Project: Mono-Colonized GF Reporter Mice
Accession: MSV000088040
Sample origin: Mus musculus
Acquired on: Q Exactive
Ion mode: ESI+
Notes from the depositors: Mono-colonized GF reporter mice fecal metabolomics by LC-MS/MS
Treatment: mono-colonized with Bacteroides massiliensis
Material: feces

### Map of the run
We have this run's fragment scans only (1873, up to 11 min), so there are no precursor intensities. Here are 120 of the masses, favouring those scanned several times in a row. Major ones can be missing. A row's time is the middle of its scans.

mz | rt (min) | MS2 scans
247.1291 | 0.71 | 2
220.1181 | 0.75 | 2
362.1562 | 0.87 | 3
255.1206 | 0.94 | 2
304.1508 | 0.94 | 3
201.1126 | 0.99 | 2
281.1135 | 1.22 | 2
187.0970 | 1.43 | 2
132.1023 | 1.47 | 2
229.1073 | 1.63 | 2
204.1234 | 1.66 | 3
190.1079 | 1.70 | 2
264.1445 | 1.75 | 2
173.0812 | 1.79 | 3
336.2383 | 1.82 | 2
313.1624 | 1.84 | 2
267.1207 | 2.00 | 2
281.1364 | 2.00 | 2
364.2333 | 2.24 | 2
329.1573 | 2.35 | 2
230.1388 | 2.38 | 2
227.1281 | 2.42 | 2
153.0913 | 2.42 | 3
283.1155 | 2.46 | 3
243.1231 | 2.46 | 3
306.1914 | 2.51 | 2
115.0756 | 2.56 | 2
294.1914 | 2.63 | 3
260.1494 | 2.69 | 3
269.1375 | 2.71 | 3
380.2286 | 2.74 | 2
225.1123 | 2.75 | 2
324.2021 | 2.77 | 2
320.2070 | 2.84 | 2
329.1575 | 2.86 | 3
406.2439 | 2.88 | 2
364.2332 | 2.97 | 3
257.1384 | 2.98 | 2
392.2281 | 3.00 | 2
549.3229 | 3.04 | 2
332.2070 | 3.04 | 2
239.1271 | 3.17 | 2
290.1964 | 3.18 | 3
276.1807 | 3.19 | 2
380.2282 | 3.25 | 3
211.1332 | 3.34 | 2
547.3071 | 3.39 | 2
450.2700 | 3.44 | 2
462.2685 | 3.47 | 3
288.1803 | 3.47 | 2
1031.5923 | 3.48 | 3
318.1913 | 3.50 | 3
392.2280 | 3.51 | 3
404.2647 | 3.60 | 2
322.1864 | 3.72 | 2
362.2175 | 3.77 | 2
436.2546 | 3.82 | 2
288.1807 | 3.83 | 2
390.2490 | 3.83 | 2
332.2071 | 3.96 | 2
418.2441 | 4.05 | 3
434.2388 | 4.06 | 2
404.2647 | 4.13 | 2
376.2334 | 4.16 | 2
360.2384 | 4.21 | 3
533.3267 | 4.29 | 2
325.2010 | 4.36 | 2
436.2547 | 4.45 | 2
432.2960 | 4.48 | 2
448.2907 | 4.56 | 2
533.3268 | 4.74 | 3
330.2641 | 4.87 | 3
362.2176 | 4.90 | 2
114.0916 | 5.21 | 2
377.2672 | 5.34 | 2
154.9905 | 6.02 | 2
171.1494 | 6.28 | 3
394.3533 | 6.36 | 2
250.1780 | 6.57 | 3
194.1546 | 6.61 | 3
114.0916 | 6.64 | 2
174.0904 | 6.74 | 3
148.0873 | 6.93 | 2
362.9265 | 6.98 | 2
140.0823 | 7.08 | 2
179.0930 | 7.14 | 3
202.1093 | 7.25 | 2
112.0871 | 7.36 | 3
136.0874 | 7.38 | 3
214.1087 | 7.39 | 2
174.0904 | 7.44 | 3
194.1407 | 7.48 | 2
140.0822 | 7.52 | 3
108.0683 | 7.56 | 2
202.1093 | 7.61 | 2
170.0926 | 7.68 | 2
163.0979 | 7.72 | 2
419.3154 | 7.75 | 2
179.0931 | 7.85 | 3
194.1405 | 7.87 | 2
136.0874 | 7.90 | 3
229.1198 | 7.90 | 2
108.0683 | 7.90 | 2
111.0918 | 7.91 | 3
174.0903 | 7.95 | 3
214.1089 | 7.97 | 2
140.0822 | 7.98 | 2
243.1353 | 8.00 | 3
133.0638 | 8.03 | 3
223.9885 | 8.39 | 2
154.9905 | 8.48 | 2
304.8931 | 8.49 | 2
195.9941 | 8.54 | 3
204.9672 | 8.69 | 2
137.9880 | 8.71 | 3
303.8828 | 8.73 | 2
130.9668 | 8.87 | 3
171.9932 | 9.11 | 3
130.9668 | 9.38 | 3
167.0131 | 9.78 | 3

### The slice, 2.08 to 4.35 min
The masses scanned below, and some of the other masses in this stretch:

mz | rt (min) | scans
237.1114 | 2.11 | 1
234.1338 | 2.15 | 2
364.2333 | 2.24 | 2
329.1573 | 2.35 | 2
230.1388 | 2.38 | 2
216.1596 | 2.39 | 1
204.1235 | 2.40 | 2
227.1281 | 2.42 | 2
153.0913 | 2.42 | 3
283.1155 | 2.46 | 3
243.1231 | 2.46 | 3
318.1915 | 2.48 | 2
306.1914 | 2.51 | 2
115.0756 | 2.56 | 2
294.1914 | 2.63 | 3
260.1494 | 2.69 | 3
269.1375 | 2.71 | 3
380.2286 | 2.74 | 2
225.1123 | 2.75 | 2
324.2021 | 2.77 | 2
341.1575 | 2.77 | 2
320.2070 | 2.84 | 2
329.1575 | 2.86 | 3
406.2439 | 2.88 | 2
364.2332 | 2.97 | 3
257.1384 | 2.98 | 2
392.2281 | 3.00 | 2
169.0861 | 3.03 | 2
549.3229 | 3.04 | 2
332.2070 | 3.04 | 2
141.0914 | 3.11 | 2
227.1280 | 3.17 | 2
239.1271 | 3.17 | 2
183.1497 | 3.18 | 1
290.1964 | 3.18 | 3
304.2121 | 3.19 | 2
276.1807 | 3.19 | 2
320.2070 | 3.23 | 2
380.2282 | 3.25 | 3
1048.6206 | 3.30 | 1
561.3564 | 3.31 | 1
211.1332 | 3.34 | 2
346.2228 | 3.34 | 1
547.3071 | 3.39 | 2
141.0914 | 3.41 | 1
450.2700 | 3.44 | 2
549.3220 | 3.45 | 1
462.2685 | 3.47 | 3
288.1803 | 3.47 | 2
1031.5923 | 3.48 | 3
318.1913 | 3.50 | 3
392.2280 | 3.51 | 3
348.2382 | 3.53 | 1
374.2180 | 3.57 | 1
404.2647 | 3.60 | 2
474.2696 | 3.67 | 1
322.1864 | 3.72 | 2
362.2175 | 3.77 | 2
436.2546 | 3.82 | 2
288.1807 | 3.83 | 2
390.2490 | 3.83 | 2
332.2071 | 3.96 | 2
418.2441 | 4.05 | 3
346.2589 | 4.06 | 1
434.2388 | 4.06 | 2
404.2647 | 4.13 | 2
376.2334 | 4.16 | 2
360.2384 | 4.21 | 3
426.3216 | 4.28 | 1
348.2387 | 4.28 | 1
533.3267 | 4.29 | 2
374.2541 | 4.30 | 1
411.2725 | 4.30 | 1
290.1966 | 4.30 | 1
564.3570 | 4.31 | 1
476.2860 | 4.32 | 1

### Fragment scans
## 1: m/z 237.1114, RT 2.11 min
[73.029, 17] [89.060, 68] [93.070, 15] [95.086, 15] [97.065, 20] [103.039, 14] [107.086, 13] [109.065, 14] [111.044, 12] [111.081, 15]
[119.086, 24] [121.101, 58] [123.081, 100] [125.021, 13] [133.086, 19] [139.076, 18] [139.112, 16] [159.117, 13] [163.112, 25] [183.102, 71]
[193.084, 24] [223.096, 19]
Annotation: Losses from the precursor: C2H2O3 to 163.112. Small ions: 163.112 C11H15O+, 159.117 C12H15+, 139.112 C9H15O+, 139.076 C8H11O2+, 133.086 C6H13O3+, 119.086 C9H11+, 111.081 C7H11O+, 111.044 C6H7O2+, 109.065 C7H9O+, 107.086 C8H11+, 103.039 C4H7O3+, 97.065 C6H9O+, 95.086 C7H11+, 93.070 C7H9+, 89.060 C4H9O2+, 73.029 C3H5O2+.

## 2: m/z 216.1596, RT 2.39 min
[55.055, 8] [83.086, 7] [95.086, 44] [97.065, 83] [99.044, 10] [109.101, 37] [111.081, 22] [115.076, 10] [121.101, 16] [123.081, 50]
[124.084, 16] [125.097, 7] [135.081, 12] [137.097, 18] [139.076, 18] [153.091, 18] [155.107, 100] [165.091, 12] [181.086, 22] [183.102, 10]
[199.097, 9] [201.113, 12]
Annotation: C11H22NO3+; most likely C11H18O3 as [M+NH4]+. No structure assigned.
Peak formulas, by exact mass:
  55.055 C4H7+ (C7H15NO3 lost)
  83.086 C6H11+ (C5H11NO3 lost)
  95.086 C7H11+ (C4H11NO3 lost)
  97.065 C6H9O+ (C5H13NO2 lost)
  99.044 C5H7O2+ (C6H15NO lost)
  109.101 C8H13+ (C3H9NO3 lost)
  111.081 C7H11O+ (C4H11NO2 lost)
  115.076 C6H11O2+ (C5H11NO lost)
  125.097 C8H13O+ (C3H9NO2 lost)
  135.081 C9H11O+
  137.097 C9H13O+
  139.076 C8H11O2+
  153.091 C9H13O2+
  155.107 C9H15O2+ (C2H7NO lost)

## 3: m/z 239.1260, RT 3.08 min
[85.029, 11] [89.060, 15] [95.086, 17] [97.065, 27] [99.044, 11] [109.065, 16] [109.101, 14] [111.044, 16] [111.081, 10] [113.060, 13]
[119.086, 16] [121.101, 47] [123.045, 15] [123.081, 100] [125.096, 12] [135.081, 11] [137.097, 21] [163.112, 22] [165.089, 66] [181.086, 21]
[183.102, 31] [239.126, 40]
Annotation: C11H20NaO4+; most likely C11H20O4 as [M+Na]+. No structure assigned. This scan alone may not settle the call.
Peak formulas, by exact mass:
  85.029 C4H5O2+ (C7H15NaO2 lost)
  89.060 C4H9O2+ (C7H11NaO2 lost)
  95.086 C7H11+ (C4H9NaO4 lost)
  97.065 C6H9O+ (C5H11NaO3 lost)
  99.044 C5H7O2+ (C6H13NaO2 lost)
  109.065 C7H9O+
  109.101 C8H13+ (C3H7NaO4 lost)
  111.044 C6H7O2+
  111.081 C7H11O+ (C4H9NaO3 lost)
  113.060 C6H9O2+ (C5H11NaO2 lost)
  119.086 C9H11+
  123.045 C7H7O2+
  125.096 C8H13O+ (C3H7NaO3 lost)
  135.081 C9H11O+
  137.097 C9H13O+
  163.112 C11H15O+
  165.089 C8H14NaO2+ (C3H6O2 lost)
  183.102 C10H15O3+
  239.126 C11H20NaO4+ precursor

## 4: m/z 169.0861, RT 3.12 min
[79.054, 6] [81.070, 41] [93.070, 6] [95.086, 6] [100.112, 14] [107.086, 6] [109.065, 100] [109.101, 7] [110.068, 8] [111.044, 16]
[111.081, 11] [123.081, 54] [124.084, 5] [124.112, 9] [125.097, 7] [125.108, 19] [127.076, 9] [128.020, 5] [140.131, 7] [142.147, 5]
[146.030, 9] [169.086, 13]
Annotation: C9H13O3+; most likely C9H12O3 as [M+H]+. No structure assigned.
Structure candidates for C9H12O3 [M+H]+, most likely first:
  3-methyl-2-(3-oxobutyl)-2H-furan-5-one, CC(=O)CCC1OC(=O)C=C1C, p=0.09
  3,5-dimethyl-5-(2-oxopropyl)furan-2-one, CC(=O)CC1(C)C=C(C)C(=O)O1, p=0.05
  CC(=O)CCC1=C(C)COC1=O (in silico), p=0.04
  other, p=0.82
Peak formulas, by exact mass:
  79.054 C6H7+ (C3H6O3 lost)
  81.070 C6H9+ (C3H4O3 lost)
  93.070 C7H9+ (C2H4O3 lost)
  95.086 C7H11+ (C2H2O3 lost)
  107.086 C8H11+ (CH2O3 lost)
  109.065 C7H9O+ (C2H4O2 lost)
  111.044 C6H7O2+ (C3H6O lost)
  111.081 C7H11O+ (C2H2O2 lost)
  125.097 C8H13O+ (CO2 lost)
  127.076 C7H11O2+ (C2H2O lost)
  169.086 C9H13O3+ precursor

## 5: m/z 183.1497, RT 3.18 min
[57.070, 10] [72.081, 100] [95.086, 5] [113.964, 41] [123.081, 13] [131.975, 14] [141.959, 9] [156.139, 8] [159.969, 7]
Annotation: C10H19N2O+; most likely C10H18N2O as [M+H]+. No structure assigned.
Peak formulas, by exact mass:
  57.070 C4H9+ (C6H10N2O lost)
  72.081 C4H10N+ (C6H9NO lost)
  95.086 C7H11+ (C3H8N2O lost)
  156.139 C9H18NO+ (HCN lost)

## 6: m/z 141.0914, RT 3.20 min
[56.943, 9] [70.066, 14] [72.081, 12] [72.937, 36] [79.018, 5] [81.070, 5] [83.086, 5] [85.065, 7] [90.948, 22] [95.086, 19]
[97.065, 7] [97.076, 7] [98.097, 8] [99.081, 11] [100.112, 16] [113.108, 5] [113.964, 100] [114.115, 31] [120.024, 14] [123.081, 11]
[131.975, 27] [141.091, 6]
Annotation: Losses from the precursor: C2H2O to 99.081, CH2O2 to 95.086. Small ions: 99.081 C6H11O+, 97.076 C5H9N2+, 97.065 C6H9O+, 95.086 C7H11+, 85.065 C5H9O+, 81.070 C6H9+, 72.081 C4H10N+, 70.066 C4H8N+.

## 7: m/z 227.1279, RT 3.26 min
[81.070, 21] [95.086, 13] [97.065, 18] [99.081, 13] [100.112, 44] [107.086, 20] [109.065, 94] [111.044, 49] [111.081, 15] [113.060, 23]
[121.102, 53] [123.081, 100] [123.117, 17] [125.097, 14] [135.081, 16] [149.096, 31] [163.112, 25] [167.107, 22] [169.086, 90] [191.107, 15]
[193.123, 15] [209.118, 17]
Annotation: C12H19O4+; most likely C12H18O4 as [M+H]+. No structure assigned.
Peak formulas, by exact mass:
  81.070 C6H9+ (C6H10O4 lost)
  95.086 C7H11+ (C5H8O4 lost)
  97.065 C6H9O+ (C6H10O3 lost)
  99.081 C6H11O+ (C6H8O3 lost)
  107.086 C8H11+ (C4H8O4 lost)
  109.065 C7H9O+ (C5H10O3 lost)
  111.044 C6H7O2+ (C6H12O2 lost)
  111.081 C7H11O+ (C5H8O3 lost)
  113.060 C6H9O2+ (C6H10O2 lost)
  123.117 C9H15+ (C3H4O4 lost)
  125.097 C8H13O+ (C4H6O3 lost)
  135.081 C9H11O+ (C3H8O3 lost)
  149.096 C10H13O+ (C2H6O3 lost)
  163.112 C11H15O+ (CH2O2 + H2O lost)
  167.107 C10H15O2+ (C2H4O2 lost)
  169.086 C9H13O3+ (C3H6O lost)
  191.107 C12H15O2+ (2 H2O lost)
  209.118 C12H17O3+ (H2O lost)

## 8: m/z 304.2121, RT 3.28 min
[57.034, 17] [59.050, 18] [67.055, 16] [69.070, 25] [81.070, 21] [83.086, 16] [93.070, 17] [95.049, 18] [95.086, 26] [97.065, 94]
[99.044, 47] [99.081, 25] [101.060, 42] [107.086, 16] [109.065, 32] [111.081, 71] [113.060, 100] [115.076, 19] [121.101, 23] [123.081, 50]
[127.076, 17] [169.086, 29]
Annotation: C15H30NO5+; most likely C15H26O5 as [M+NH4]+. No structure assigned.
Peak formulas, by exact mass:
  57.034 C3H5O+
  59.050 C3H7O+
  67.055 C5H7+
  69.070 C5H9+
  81.070 C6H9+
  83.086 C6H11+
  93.070 C7H9+
  95.049 C6H7O+
  95.086 C7H11+
  97.065 C6H9O+
  99.044 C5H7O2+
  99.081 C6H11O+
  101.060 C5H9O2+
  107.086 C8H11+
  109.065 C7H9O+
  111.081 C7H11O+ (C8H19NO4 lost)
  113.060 C6H9O2+ (C9H21NO3 lost)
  115.076 C6H11O2+ (C9H19NO3 lost)
  127.076 C7H11O2+ (C8H19NO3 lost)

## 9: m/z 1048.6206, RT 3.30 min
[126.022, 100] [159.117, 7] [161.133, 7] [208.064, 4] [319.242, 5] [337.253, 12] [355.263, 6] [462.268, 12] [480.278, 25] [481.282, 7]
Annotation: Tentatively taurohyocholic acid, CC(CCC(=O)NCCS(=O)(=O)O)C1CCC2C3C(O)C(O)C4CC(O)CCC4(C)C3CCC12C or a related isomer (C26H45NO7S, [2M+NH4]+). Likely class: Steroids and steroid derivatives. Another ion of the same compound would help confirm this.
Peak formulas, by exact mass:
  126.022 C2H8NO3S+
  159.117 C12H15+
  161.133 C12H17+
  208.064 C7H14NO4S+
  355.263 C24H35O2+
  480.278 C26H42NO5S+

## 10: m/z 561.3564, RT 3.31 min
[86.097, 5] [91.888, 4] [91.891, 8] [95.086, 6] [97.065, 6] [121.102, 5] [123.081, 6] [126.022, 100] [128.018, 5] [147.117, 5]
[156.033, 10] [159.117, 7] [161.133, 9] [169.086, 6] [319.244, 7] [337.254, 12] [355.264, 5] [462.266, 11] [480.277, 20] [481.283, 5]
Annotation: C28H53N2O7S+; most likely C28H49NO7S as [M+NH4]+. No structure assigned. Likely class: Steroids and steroid derivatives. This scan alone may not settle the call.
Structure candidates for C28H49NO7S [M+NH4]+, most likely first:
  CCC1C(O)C2C3CCC(C(C)CCC(=O)NCCS(=O)(=O)O)C3(C)CC(O)C2C2(C)CCC(O)CC12, p=0.15
  CCOC1CC2CC(O)CCC2(C)C2CC(O)C3(C)C(C(C)CCC(=O)NCCS(=O)(=O)O)CCC3C12 (in silico), p=0.04
  CCOC1CCC2(C)C(C1)CC(O)C1C2CC(O)C2(C)C(C(C)CCC(=O)NCCS(=O)(=O)O)CCC12 (in silico), p=0.04
  other, p=0.77
Peak formulas, by exact mass:
  86.097 C5H12N+
  95.086 C7H11+
  97.065 C6H9O+
  126.022 C2H8NO3S+
  147.117 C11H15+
  156.033 C3H10NO4S+
  159.117 C12H15+
  161.133 C12H17+
  169.086 C9H13O3+
  337.254 C16H37N2O3S+
  480.277 C26H42NO5S+

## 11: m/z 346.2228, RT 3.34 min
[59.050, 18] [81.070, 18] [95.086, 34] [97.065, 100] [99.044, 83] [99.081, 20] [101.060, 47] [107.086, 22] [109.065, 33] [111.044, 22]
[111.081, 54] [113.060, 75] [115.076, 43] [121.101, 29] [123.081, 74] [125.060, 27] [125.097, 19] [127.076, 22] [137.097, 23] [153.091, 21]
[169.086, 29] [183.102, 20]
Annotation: C17H32NO6+; most likely C17H28O6 as [M+NH4]+. No structure assigned.
Peak formulas, by exact mass:
  59.050 C3H7O+
  81.070 C6H9+
  95.086 C7H11+
  97.065 C6H9O+
  99.044 C5H7O2+
  99.081 C6H11O+
  101.060 C5H9O2+
  107.086 C8H11+
  109.065 C7H9O+
  111.044 C6H7O2+
  111.081 C7H11O+
  113.060 C6H9O2+
  115.076 C6H11O2+
  125.060 C7H9O2+
  125.097 C8H13O+
  127.076 C7H11O2+
  137.097 C9H13O+
  153.091 C9H13O2+ (C8H19NO4 lost)
  169.086 C9H13O3+ (C8H19NO3 lost)
  183.102 C10H15O3+ (C7H17NO3 lost)

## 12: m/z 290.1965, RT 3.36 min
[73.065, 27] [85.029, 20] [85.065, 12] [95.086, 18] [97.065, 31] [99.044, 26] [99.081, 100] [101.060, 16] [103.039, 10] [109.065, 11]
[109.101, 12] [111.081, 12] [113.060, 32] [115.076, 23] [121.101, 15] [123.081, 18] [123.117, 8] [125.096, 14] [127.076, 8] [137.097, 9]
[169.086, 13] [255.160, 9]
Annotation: C14H28NO5+; most likely C14H24O5 as [M+NH4]+. No structure assigned.
Peak formulas, by exact mass:
  73.065 C4H9O+
  85.029 C4H5O2+
  85.065 C5H9O+
  95.086 C7H11+ (C7H17NO5 lost)
  97.065 C6H9O+ (C8H19NO4 lost)
  99.044 C5H7O2+ (C9H21NO3 lost)
  99.081 C6H11O+ (C8H17NO4 lost)
  101.060 C5H9O2+ (C9H19NO3 lost)
  103.039 C4H7O3+ (C10H21NO2 lost)
  109.065 C7H9O+
  109.101 C8H13+ (C6H15NO5 lost)
  111.081 C7H11O+ (C7H17NO4 lost)
  113.060 C6H9O2+ (C8H19NO3 lost)
  115.076 C6H11O2+ (C8H17NO3 lost)
  123.117 C9H15+ (C5H13NO5 lost)
  125.096 C8H13O+ (C6H15NO4 lost)
  127.076 C7H11O2+ (C7H17NO3 lost)
  137.097 C9H13O+
  255.160 C14H23O4+ (H2O + NH3 lost)

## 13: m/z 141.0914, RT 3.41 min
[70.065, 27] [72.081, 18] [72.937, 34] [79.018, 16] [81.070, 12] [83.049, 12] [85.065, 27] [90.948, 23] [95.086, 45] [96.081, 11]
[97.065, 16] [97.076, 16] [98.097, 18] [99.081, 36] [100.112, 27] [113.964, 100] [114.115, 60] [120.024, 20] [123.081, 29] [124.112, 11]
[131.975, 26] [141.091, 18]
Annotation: Losses from the precursor: C2H2O to 99.081, CH2O2 to 95.086, C2H4O2 to 81.070. Small ions: 99.081 C6H11O+, 97.076 C5H9N2+, 97.065 C6H9O+, 96.081 C6H10N+, 95.086 C7H11+, 85.065 C5H9O+, 83.049 C5H7O+, 81.070 C6H9+, 72.081 C4H10N+, 70.065 C4H8N+.

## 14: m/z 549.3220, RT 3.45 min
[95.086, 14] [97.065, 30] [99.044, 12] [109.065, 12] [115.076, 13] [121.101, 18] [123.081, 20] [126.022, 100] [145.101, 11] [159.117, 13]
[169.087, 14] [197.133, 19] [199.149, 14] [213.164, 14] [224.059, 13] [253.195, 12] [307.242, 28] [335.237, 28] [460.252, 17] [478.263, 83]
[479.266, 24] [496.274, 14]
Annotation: Tentative composition C26H49N2O8S+. Likely class: Steroids and steroid derivatives. This scan alone may not settle the call.
Peak formulas, by exact mass:
  95.086 C7H11+
  97.065 C6H9O+
  99.044 C5H7O2+
  109.065 C7H9O+
  115.076 C6H11O2+
  126.022 C2H8NO3S+
  145.101 C11H13+
  159.117 C12H15+
  169.087 C9H13O3+
  197.133 C15H17+
  199.149 C15H19+
  213.164 C16H21+
  224.059 C7H14NO5S+
  253.195 C19H25+
  460.252 C26H38NO4S+
  478.263 C26H40NO5S+
  496.274 C26H42NO6S+ (2 H2O + NH3 lost)

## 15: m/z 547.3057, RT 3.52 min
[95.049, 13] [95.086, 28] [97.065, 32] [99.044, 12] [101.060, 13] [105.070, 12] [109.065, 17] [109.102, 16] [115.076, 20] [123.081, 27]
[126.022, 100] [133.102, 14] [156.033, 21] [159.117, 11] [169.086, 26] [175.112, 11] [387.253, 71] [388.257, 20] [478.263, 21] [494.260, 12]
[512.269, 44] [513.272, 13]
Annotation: C26H47N2O8S+; most likely C26H43NO8S as [M+NH4]+. No structure assigned. This scan alone may not settle the call.
Peak formulas, by exact mass:
  95.049 C6H7O+
  95.086 C7H11+
  97.065 C6H9O+
  99.044 C5H7O2+
  101.060 C5H9O2+
  105.070 C8H9+
  109.065 C7H9O+
  109.102 C8H13+
  115.076 C6H11O2+
  126.022 C2H8NO3S+
  133.102 C10H13+
  156.033 C3H10NO4S+
  159.117 C12H15+
  169.086 C9H13O3+
  175.112 C12H15O+
  387.253 C24H35O4+
  494.260 C26H40NO6S+ (2 H2O + NH3 lost)
  512.269 C26H42NO7S+ (H2O + NH3 lost)

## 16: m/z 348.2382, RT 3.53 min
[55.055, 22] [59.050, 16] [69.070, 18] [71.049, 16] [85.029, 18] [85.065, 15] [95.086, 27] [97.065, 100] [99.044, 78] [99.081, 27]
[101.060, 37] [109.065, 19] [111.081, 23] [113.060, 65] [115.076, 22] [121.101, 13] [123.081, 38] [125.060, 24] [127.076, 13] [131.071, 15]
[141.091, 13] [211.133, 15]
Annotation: Tentative composition C17H34NO6+. Another ion of the same compound would help confirm this.
Peak formulas, by exact mass:
  55.055 C4H7+
  59.050 C3H7O+
  69.070 C5H9+
  71.049 C4H7O+
  85.029 C4H5O2+
  85.065 C5H9O+
  95.086 C7H11+
  97.065 C6H9O+
  99.044 C5H7O2+
  99.081 C6H11O+
  101.060 C5H9O2+
  109.065 C7H9O+
  111.081 C7H11O+
  113.060 C6H9O2+
  115.076 C6H11O2+
  125.060 C7H9O2+
  127.076 C7H11O2+
  131.071 C6H11O3+
  141.091 C8H13O2+

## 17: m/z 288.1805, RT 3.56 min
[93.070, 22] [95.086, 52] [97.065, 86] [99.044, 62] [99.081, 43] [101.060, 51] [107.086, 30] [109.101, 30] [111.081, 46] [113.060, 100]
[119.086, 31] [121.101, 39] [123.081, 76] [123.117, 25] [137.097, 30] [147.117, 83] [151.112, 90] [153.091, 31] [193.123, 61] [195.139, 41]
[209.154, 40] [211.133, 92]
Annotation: C14H26NO5+; most likely C14H22O5 as [M+NH4]+. No structure assigned. This scan alone may not settle the call.
Peak formulas, by exact mass:
  93.070 C7H9+ (C7H17NO5 lost)
  95.086 C7H11+ (C7H15NO5 lost)
  97.065 C6H9O+ (C8H17NO4 lost)
  99.044 C5H7O2+ (C9H19NO3 lost)
  99.081 C6H11O+ (C8H15NO4 lost)
  101.060 C5H9O2+ (C9H17NO3 lost)
  107.086 C8H11+ (C6H15NO5 lost)
  109.101 C8H13+ (C6H13NO5 lost)
  111.081 C7H11O+ (C7H15NO4 lost)
  113.060 C6H9O2+ (C8H17NO3 lost)
  119.086 C9H11+
  123.117 C9H15+ (C5H11NO5 lost)
  137.097 C9H13O+ (C5H13NO4 lost)
  147.117 C11H15+
  151.112 C10H15O+ (C4H11NO4 lost)
  153.091 C9H13O2+ (C5H13NO3 lost)
  193.123 C12H17O2+
  195.139 C12H19O2+ (C2H7NO3 lost)
  209.154 C13H21O2+ (CH5NO3 lost)
  211.133 C12H19O3+ (C2H7NO2 lost)

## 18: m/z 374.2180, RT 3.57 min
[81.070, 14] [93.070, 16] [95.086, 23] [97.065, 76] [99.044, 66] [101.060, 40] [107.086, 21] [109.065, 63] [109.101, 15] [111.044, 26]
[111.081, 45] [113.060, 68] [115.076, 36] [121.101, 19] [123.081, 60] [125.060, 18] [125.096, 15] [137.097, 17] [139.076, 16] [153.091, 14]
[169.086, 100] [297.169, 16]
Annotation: C18H32NO7+; most likely C18H28O7 as [M+NH4]+. No structure assigned.
Peak formulas, by exact mass:
  81.070 C6H9+
  93.070 C7H9+
  95.086 C7H11+
  97.065 C6H9O+
  99.044 C5H7O2+
  101.060 C5H9O2+
  107.086 C8H11+
  109.065 C7H9O+
  109.101 C8H13+
  111.044 C6H7O2+
  111.081 C7H11O+
  113.060 C6H9O2+
  115.076 C6H11O2+
  125.060 C7H9O2+
  125.096 C8H13O+
  137.097 C9H13O+
  139.076 C8H11O2+
  153.091 C9H13O2+
  169.086 C9H13O3+
  297.169 C16H25O5+ (C2H7NO2 lost)

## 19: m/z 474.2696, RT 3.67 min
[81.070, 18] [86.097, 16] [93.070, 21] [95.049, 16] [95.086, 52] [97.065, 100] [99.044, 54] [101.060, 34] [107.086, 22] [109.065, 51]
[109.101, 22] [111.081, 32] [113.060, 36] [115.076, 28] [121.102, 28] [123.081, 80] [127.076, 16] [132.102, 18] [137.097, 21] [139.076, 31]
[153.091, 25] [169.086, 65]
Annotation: Formula candidates: C23H40NO9+ 0.69. Assuming C23H40NO9+: peaks explained: 169.086 C9H13O3+, 153.091 C9H13O2+, 139.076 C8H11O2+, 137.097 C9H13O+, 127.076 C7H11O2+, 115.076 C6H11O2+, 113.060 C6H9O2+, 111.081 C7H11O+, 109.101 C8H13+, 109.065 C7H9O+, 107.086 C8H11+, 101.060 C5H9O2+, 99.044 C5H7O2+, 97.065 C6H9O+, 95.086 C7H11+, 95.049 C6H7O+, 93.070 C7H9+, 81.070 C6H9+.

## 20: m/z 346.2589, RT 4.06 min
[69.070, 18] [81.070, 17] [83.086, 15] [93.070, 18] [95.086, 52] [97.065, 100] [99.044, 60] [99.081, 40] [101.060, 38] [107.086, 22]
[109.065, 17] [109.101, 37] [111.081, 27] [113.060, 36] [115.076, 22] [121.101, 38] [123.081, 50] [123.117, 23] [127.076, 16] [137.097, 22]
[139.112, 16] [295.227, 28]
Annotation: The ion is C18H36NO5+.
Peak formulas, by exact mass:
  69.070 C5H9+
  81.070 C6H9+
  83.086 C6H11+
  93.070 C7H9+
  95.086 C7H11+
  97.065 C6H9O+
  99.044 C5H7O2+
  99.081 C6H11O+
  101.060 C5H9O2+
  107.086 C8H11+
  109.065 C7H9O+
  109.101 C8H13+
  111.081 C7H11O+
  113.060 C6H9O2+
  115.076 C6H11O2+
  123.117 C9H15+
  127.076 C7H11O2+
  137.097 C9H13O+
  139.112 C9H15O+

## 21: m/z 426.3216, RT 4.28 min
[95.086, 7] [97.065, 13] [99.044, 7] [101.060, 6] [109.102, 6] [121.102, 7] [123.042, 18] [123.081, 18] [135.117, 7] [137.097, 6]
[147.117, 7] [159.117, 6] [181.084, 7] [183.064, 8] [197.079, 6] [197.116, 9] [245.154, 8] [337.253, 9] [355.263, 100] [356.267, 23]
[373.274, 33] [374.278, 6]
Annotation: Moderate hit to cholic acid, C12CCC(C(C)CCC(=O)O)C1(C)C(O)CC1C2C(O)CC2CC(O)CCC21C; C24H40O5 as [M+NH4]+. The formula is firmer than the structure. Compound class: Lipids and lipid-like molecules > Steroids and steroid derivatives.
Peak formulas, by exact mass:
  95.086 C7H11+
  101.060 C5H9O2+
  135.117 C10H15+
  147.117 C11H15+
  159.117 C12H15+
  337.253 C24H33O+
  355.263 C24H35O2+
  373.274 C24H37O3+ (2 H2O + NH3 lost)

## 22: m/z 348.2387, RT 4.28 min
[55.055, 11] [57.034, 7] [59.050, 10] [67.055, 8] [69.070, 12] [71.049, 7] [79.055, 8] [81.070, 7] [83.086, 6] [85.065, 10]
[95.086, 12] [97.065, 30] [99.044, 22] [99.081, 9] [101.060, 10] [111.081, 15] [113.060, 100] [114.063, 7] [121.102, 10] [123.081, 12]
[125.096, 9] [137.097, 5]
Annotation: C17H34NO6+; most likely C17H30O6 as [M+NH4]+. No structure assigned.
Peak formulas, by exact mass:
  55.055 C4H7+
  57.034 C3H5O+
  59.050 C3H7O+
  67.055 C5H7+
  69.070 C5H9+
  71.049 C4H7O+
  79.055 C6H7+
  81.070 C6H9+
  83.086 C6H11+
  85.065 C5H9O+
  95.086 C7H11+
  97.065 C6H9O+
  99.044 C5H7O2+
  99.081 C6H11O+
  101.060 C5H9O2+
  111.081 C7H11O+
  113.060 C6H9O2+
  125.096 C8H13O+
  137.097 C9H13O+

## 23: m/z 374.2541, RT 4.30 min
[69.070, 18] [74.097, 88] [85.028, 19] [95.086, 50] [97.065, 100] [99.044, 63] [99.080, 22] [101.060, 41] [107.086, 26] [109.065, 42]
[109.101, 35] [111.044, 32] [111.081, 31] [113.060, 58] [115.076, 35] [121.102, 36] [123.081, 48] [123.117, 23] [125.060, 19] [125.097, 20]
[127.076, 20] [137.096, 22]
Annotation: The ion is C19H36NO6+.
Peak formulas, by exact mass:
  69.070 C5H9+
  85.028 C4H5O2+
  95.086 C7H11+
  97.065 C6H9O+
  99.044 C5H7O2+
  99.080 C6H11O+
  101.060 C5H9O2+
  107.086 C8H11+
  109.065 C7H9O+
  109.101 C8H13+
  111.044 C6H7O2+
  111.081 C7H11O+
  113.060 C6H9O2+
  115.076 C6H11O2+
  123.117 C9H15+
  125.060 C7H9O2+
  125.097 C8H13O+
  127.076 C7H11O2+
  137.096 C9H13O+

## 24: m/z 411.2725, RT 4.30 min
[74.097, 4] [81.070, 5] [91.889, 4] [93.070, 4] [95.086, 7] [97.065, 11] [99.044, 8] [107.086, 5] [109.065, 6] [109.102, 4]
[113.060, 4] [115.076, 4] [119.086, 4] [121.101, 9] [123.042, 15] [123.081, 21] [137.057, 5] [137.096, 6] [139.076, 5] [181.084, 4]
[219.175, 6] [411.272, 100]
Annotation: Small ions: 139.076 C8H11O2+, 137.096 C9H13O+, 119.086 C9H11+, 115.076 C6H11O2+, 113.060 C6H9O2+, 109.102 C8H13+, 109.065 C7H9O+, 107.086 C8H11+, 99.044 C5H7O2+, 97.065 C6H9O+, 95.086 C7H11+, 93.070 C7H9+, 81.070 C6H9+, 74.097 C4H12N+.

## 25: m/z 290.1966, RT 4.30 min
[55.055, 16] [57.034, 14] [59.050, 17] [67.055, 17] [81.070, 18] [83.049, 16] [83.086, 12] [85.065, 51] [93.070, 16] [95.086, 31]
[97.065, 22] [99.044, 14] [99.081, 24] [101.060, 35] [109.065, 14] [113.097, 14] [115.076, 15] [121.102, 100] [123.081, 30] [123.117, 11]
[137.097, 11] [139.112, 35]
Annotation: The ion is C14H28NO5+.
Peak formulas, by exact mass:
  55.055 C4H7+
  57.034 C3H5O+
  59.050 C3H7O+
  67.055 C5H7+
  81.070 C6H9+
  83.049 C5H7O+
  83.086 C6H11+
  85.065 C5H9O+
  93.070 C7H9+
  95.086 C7H11+ (C7H17NO5 lost)
  97.065 C6H9O+ (C8H19NO4 lost)
  99.044 C5H7O2+ (C9H21NO3 lost)
  99.081 C6H11O+ (C8H17NO4 lost)
  101.060 C5H9O2+ (C9H19NO3 lost)
  109.065 C7H9O+
  113.097 C7H13O+ (C7H15NO4 lost)
  115.076 C6H11O2+ (C8H17NO3 lost)
  123.117 C9H15+ (C5H13NO5 lost)
  137.097 C9H13O+
  139.112 C9H15O+ (C5H13NO4 lost)

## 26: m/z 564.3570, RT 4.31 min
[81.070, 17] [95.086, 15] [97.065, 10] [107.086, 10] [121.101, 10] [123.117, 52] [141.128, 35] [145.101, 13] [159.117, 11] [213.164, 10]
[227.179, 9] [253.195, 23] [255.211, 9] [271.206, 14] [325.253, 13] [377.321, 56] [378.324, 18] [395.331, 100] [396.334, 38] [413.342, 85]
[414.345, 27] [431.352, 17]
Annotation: C28H54NO8S+; most likely C28H50O8S as [M+NH4]+. No structure assigned.

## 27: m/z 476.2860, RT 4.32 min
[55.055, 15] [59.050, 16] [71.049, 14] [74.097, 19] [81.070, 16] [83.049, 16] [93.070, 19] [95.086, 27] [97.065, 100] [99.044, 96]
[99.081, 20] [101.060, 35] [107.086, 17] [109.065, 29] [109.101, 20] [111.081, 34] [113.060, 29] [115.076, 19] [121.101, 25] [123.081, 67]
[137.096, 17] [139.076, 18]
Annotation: Tentative composition C23H42NO9+.
Peak formulas, by exact mass:
  55.055 C4H7+
  59.050 C3H7O+
  71.049 C4H7O+
  81.070 C6H9+
  83.049 C5H7O+
  93.070 C7H9+
  95.086 C7H11+
  97.065 C6H9O+
  99.044 C5H7O2+
  99.081 C6H11O+
  101.060 C5H9O2+
  107.086 C8H11+
  109.065 C7H9O+
  109.101 C8H13+
  111.081 C7H11O+
  113.060 C6H9O2+
  115.076 C6H11O2+
  137.096 C9H13O+
  139.076 C8H11O2+

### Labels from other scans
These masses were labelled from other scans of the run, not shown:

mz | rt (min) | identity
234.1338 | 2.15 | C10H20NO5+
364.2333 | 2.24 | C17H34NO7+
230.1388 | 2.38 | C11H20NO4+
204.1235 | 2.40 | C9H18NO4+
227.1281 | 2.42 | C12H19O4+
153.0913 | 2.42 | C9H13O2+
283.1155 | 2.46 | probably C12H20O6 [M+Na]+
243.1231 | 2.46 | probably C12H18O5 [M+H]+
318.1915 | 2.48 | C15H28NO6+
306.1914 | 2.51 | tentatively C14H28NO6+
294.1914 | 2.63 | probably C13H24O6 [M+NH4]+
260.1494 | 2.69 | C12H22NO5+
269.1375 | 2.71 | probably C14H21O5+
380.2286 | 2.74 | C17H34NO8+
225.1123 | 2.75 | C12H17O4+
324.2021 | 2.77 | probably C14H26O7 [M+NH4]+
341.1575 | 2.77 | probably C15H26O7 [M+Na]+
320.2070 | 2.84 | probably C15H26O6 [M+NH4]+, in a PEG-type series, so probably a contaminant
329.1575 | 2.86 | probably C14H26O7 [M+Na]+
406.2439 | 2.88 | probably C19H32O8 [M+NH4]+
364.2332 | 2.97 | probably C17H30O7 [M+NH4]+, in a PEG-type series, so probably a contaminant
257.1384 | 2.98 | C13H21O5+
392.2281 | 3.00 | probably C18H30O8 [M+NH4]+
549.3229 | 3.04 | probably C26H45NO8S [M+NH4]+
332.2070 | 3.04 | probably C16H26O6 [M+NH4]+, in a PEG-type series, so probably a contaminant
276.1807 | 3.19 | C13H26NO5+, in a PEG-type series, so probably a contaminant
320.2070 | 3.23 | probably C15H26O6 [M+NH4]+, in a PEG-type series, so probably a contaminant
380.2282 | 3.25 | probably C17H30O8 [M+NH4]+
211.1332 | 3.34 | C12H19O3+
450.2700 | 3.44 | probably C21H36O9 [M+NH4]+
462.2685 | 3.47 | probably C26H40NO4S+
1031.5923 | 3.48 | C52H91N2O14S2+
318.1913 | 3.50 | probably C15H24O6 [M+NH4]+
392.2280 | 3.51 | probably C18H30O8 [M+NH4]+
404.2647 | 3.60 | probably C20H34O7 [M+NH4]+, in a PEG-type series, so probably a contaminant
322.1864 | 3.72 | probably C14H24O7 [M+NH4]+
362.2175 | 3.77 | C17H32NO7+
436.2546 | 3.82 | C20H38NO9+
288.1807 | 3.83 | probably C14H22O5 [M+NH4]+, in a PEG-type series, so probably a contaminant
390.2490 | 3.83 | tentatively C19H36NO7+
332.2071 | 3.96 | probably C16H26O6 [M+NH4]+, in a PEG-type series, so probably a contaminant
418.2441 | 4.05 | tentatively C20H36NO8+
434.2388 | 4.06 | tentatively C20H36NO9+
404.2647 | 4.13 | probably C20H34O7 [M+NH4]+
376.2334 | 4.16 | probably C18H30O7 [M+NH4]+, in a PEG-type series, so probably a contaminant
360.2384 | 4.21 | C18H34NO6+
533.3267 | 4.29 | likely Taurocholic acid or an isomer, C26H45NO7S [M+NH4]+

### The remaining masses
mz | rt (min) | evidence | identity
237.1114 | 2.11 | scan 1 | unknown
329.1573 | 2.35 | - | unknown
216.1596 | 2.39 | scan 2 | probably C11H18O3 [M+NH4]+
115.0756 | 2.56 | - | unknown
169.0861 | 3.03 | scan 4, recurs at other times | probably C9H12O3 [M+H]+ (perhaps background, or a peak's tail)
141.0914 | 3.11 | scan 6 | unknown
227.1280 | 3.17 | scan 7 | probably C12H18O4 [M+H]+, in a PEG-type series, so probably a contaminant
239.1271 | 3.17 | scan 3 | probably C11H20O4 [M+Na]+
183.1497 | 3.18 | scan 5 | probably C10H18N2O [M+H]+
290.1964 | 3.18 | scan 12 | probably C14H24O5 [M+NH4]+
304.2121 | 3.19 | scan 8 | probably C15H26O5 [M+NH4]+
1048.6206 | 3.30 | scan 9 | tentatively taurohyocholic acid or an isomer, C26H45NO7S [2M+NH4]+
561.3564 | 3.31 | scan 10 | probably C28H49NO7S [M+NH4]+
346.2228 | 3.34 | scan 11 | probably C17H28O6 [M+NH4]+
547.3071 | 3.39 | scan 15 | probably C26H43NO8S [M+NH4]+
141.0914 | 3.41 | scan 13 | unknown
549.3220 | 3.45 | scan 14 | tentatively C26H49N2O8S+
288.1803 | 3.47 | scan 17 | probably C14H22O5 [M+NH4]+
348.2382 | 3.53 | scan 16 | tentatively C17H34NO6+
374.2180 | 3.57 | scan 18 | probably C18H28O7 [M+NH4]+
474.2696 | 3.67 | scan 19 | unknown
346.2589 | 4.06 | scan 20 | C18H36NO5+
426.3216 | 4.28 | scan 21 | tentatively cholic acid or an isomer, C24H40O5 [M+NH4]+
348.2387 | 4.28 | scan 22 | probably C17H30O6 [M+NH4]+
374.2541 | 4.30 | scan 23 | C19H36NO6+
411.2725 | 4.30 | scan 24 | unknown
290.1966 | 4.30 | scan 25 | C14H28NO5+
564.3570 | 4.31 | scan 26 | probably C28H50O8S [M+NH4]+
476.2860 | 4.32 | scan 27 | tentatively C23H42NO9+